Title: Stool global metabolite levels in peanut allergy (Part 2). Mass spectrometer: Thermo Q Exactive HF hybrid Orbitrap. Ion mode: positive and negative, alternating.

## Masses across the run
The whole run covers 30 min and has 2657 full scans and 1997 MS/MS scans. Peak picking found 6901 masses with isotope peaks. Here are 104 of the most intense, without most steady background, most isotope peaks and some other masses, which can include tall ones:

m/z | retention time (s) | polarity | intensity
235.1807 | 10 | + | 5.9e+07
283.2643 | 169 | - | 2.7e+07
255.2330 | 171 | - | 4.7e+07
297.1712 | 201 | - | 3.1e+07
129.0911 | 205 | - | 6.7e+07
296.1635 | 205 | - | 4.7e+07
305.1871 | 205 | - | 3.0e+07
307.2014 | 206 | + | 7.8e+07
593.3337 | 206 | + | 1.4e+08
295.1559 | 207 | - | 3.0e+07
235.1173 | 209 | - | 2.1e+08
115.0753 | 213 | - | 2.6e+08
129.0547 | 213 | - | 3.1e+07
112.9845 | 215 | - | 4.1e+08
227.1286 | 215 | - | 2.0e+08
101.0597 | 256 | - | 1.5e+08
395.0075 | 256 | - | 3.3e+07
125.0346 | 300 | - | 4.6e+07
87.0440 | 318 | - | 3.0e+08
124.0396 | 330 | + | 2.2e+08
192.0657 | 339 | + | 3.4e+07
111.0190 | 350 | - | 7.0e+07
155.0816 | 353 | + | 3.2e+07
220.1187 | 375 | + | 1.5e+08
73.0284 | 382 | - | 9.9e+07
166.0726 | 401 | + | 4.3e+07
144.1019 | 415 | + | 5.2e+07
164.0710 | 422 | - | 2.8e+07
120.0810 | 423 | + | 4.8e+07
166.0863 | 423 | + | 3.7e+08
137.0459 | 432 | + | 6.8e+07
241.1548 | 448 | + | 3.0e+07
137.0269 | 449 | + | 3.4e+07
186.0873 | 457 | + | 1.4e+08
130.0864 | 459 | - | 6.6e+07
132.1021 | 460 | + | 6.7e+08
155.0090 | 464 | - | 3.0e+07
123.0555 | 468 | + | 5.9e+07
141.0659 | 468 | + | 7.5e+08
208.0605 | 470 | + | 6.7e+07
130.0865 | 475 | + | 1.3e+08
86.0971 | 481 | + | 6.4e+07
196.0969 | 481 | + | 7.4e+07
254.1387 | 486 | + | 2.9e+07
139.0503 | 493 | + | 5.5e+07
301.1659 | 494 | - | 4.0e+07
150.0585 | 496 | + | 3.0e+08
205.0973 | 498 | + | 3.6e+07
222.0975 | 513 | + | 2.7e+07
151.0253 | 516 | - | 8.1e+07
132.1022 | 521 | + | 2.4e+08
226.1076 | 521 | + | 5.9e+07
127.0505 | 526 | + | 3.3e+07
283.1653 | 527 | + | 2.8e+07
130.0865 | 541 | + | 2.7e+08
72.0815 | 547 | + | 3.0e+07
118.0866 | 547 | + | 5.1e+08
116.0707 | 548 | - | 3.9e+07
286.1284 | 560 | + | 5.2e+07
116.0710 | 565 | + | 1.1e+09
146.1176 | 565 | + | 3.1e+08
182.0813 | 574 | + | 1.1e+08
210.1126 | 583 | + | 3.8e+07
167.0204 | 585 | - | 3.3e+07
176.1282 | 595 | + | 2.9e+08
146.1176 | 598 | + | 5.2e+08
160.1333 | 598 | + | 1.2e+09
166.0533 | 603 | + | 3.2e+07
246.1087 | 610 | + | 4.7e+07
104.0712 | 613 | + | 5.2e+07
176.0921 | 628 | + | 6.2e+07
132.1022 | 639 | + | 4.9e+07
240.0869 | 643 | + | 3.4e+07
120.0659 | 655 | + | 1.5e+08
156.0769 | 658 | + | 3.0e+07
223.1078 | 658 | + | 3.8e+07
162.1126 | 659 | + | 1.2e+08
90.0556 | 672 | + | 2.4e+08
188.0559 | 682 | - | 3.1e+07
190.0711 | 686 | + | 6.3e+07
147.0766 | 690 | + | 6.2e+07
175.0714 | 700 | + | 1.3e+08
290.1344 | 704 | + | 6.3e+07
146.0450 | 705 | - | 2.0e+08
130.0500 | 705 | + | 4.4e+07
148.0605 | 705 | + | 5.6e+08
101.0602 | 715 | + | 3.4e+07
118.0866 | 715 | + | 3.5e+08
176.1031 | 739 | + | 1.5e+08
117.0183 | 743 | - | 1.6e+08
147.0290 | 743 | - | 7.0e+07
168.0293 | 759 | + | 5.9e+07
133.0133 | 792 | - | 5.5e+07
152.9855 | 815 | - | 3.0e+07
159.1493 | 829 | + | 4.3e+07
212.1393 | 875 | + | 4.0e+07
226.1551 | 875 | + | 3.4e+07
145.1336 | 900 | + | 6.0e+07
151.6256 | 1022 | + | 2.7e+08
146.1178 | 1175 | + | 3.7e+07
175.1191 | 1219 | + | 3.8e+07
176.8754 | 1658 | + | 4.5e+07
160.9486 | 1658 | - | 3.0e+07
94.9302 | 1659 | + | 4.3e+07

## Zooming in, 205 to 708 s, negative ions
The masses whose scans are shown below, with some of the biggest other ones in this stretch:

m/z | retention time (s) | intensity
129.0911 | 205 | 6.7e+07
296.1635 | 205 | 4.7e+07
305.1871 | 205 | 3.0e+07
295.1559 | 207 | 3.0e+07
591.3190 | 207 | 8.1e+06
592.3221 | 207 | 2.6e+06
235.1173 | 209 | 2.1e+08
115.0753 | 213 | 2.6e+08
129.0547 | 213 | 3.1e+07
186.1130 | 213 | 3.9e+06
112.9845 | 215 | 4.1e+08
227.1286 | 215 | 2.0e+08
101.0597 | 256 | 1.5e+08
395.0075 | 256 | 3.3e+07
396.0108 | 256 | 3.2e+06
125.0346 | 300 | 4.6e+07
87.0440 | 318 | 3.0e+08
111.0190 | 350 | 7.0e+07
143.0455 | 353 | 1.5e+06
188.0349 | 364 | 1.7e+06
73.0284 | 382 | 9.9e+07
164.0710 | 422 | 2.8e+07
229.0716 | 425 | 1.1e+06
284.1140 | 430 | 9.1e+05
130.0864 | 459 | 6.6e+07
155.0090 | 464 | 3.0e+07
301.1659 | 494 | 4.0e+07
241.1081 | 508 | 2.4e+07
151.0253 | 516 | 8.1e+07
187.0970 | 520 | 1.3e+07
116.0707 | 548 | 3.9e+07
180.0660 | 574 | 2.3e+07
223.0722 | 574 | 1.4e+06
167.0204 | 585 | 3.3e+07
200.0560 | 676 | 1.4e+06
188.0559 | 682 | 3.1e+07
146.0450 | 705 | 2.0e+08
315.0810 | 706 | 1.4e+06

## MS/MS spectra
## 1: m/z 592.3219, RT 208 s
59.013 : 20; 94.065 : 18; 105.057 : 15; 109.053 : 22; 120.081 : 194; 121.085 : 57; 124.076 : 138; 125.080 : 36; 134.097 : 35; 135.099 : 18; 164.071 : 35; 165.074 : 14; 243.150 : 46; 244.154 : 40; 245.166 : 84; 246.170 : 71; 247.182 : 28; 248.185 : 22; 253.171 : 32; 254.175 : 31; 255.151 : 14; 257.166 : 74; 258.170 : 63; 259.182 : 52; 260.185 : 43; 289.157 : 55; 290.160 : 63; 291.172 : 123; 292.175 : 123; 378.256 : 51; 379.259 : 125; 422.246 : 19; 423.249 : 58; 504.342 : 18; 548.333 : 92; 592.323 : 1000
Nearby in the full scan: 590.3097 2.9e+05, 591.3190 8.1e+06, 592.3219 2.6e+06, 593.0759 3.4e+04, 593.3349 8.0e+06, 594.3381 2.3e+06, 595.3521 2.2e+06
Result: Ion C33H43N4O6-, likely [M-H]- of C33H44N4O6; structure open. The selected precursor is its M+1 isotope peak.

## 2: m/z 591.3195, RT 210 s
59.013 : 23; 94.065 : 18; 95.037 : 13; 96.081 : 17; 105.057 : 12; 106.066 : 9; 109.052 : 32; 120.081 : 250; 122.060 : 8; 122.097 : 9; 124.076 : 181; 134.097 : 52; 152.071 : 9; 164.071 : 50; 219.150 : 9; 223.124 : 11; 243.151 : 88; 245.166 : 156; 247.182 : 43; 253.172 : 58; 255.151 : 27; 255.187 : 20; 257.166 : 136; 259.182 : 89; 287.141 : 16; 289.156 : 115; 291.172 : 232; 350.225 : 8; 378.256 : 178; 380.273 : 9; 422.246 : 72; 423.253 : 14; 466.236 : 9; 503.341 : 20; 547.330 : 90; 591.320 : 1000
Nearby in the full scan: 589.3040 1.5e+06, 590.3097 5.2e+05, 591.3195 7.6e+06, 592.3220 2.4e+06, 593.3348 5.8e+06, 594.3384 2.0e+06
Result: Ion C33H43N4O6-, likely [M-H]- of C33H44N4O6; structure open.
Fragment ions:
- 96.081 C6H10N-
- 109.052 C4H5N4-
- 124.076 C5H8N4-•
- 134.097 C9H12N-
- 164.071 C9H10NO2-
- 223.124 C15H15N2-
- 243.151 C15H19N2O-
- 245.166 C15H21N2O-
- 247.182 C15H23N2O-
- 253.172 C17H21N2-
- 255.151 C16H19N2O-
- 255.187 C17H23N2-
- 257.166 C16H21N2O-
- 259.182 C16H23N2O-
- 287.141 C16H19N2O3-
- 289.156 C16H21N2O3-
- 291.172 C16H23N2O3-
- 378.256 C24H32N3O-
- 422.246 C25H32N3O3-
- 503.341 C31H43N4O2- (loss of C2O4)
- 547.330 C32H43N4O4- (loss of CO2)
- 591.320 precursor

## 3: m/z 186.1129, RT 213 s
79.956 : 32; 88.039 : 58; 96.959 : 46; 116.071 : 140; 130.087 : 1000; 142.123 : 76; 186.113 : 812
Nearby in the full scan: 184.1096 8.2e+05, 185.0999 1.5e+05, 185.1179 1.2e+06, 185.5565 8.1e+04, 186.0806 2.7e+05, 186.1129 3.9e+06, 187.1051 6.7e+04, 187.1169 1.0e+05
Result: Ion formula probably C9H16NO3-. The call may need more than this one scan.
Fragment ions:
- 130.087 C6H12NO2- (loss of C3H4O)
- 142.123 C8H16NO- (loss of CO2)
- 186.113 precursor

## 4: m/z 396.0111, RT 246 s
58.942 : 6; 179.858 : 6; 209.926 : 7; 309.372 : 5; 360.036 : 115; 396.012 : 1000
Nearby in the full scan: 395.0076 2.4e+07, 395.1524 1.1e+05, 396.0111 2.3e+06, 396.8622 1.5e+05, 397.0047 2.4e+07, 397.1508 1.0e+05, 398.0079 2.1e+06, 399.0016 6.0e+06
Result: Ion formula probably C12H18Cl3O8-. The selected precursor is its M+1 isotope peak.

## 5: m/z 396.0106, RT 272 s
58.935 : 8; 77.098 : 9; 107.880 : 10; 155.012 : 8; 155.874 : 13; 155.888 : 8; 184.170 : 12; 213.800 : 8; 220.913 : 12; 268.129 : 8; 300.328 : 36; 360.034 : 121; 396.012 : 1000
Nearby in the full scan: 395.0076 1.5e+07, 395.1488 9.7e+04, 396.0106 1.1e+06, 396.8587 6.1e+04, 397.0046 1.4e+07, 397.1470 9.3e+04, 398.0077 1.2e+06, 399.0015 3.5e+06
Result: Ion formula probably C12H18Cl3O8-. The selected precursor is its M+1 isotope peak.

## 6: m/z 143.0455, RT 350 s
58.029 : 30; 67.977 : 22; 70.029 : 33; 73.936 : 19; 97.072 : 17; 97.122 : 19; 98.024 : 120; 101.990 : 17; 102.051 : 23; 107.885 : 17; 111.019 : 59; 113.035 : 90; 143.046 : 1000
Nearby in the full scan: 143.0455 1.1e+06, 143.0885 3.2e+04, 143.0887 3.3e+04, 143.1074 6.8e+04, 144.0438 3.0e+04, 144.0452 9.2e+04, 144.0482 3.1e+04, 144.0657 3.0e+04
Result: Losses from the precursor: CH2O to 113.035, CH4O to 111.019, CH3NO to 98.024.

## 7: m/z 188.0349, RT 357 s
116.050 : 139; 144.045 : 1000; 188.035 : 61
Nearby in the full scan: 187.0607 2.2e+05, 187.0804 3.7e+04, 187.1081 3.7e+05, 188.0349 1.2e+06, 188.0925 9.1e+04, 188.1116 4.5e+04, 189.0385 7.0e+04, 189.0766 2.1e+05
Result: Ion C10H6NO3-, likely [M-H]- of C10H7NO3; structure open. A better scan would help confirm this.
Fragment ions:
- 144.045 C9H6NO- (loss of CO2)
- 188.035 precursor
Chance of each structure for C10H7NO3 [M-H]-:
- Kynurenic acid, O=C(O)c1cc(=O)c2ccccc2[nH]1, p=12%
- 4-oxo-1H-quinoline-5-carboxylic acid, O=C(O)c1cccc2[nH]ccc(=O)c12, p=5%
- 4-oxo-1H-quinoline-3-carboxylic acid, O=C(O)c1cnc2ccccc2c1O, p=5%
- O=C(O)c1ccc(O)c2ncccc12, p=5%
- none of these, p=73%

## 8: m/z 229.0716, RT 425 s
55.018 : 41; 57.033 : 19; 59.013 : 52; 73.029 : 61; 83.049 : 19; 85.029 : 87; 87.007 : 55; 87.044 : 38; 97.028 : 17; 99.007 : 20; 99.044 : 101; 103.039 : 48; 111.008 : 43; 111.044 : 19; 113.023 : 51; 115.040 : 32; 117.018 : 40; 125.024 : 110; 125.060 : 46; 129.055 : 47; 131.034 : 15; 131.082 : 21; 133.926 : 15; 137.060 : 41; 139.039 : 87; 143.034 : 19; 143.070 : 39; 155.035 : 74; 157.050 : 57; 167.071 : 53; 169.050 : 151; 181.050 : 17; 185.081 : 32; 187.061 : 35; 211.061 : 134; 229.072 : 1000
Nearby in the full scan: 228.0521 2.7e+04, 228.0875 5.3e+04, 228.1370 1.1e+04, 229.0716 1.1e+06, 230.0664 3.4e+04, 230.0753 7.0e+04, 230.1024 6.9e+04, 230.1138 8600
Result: Losses from the precursor: H2O to 211.061, C2H2O to 187.061, C2H4O2 to 169.050, C3H2O3 to 143.070. Small ions: 115.040 C5H7O3-.

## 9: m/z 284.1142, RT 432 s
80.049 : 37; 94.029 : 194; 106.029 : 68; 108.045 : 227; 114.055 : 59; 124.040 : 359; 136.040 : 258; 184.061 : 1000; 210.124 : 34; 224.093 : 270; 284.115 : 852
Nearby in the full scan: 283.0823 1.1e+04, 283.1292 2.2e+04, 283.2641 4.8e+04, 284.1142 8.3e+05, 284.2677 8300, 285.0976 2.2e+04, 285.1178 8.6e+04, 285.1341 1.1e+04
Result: Ion formula probably C13H18NO6-.
Fragment ions:
- 136.040 C7H6NO2-
- 184.061 C8H10NO4-
- 224.093 C11H14NO4- (loss of C2H4O2)
- 284.115 precursor

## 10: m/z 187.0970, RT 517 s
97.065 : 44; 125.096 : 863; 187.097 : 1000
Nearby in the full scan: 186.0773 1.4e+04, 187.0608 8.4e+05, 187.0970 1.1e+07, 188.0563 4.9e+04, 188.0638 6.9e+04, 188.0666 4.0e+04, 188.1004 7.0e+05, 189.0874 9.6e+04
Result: Ion formula probably C9H15O4-. The call may need more than this one scan.
Fragment ions:
- 125.096 C8H13O- (loss of CH2O3)
- 187.097 precursor
Chance of each structure for C9H16O4 [M-H]-:
- Azelaic acid, O=C(O)CCCCCCCC(=O)O, p=19%
- 3,4-dimethylheptanedioic acid, CC(CCC(=O)O)C(C)CC(=O)O, p=6%
- none of these, p=75%

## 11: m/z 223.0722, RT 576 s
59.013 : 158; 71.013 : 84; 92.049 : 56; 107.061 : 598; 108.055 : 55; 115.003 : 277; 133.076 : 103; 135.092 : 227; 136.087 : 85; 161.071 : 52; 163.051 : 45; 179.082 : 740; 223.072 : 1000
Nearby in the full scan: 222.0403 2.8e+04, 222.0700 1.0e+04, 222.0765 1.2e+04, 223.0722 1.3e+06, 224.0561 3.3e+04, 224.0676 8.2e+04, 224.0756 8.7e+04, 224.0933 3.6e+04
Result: Ion formula probably C10H11N2O4-.

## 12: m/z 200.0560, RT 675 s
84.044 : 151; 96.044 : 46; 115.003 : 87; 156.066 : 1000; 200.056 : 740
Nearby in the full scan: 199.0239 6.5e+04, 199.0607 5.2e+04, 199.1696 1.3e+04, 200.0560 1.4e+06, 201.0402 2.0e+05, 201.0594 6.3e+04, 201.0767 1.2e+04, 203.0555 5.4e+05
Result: Ion formula probably C8H10NO5-.
Fragment ions:
- 156.066 C7H10NO3- (loss of CO2)
- 200.056 precursor

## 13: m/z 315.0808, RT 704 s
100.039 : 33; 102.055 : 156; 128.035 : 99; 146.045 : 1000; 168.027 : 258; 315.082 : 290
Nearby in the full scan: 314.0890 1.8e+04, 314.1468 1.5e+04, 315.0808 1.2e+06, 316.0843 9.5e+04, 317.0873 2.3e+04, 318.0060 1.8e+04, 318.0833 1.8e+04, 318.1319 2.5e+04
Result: Candidate ion formulas, none certain: C8H19N4O5S2- 0.09.

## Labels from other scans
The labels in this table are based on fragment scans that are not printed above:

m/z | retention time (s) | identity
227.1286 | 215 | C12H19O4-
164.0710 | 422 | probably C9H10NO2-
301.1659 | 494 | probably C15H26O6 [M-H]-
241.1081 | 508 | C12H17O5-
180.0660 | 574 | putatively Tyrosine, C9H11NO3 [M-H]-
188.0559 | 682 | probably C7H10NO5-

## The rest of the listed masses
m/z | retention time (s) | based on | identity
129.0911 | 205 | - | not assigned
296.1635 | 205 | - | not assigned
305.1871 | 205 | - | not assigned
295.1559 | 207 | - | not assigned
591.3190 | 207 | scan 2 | probably C33H44N4O6 [M-H]-
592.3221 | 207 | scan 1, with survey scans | probably an isotope peak of 591.3190
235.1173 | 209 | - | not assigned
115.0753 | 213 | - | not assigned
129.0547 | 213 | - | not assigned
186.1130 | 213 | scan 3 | tentatively C9H16NO3-
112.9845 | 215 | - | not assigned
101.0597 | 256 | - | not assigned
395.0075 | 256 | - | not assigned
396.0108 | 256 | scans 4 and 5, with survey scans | probably an isotope peak of 395.0075
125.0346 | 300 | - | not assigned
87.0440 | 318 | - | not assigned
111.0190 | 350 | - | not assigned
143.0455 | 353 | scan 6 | not assigned
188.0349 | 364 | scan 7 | probably C10H7NO3 [M-H]-
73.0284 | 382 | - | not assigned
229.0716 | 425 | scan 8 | not assigned
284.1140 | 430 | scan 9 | tentatively C13H18NO6-
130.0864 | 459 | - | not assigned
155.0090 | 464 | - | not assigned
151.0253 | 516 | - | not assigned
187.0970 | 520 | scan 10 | tentatively C9H15O4-
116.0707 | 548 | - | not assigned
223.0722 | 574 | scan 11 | tentatively C10H11N2O4-
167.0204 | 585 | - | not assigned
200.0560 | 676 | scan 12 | tentatively C8H10NO5-
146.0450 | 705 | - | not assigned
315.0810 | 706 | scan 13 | not assigned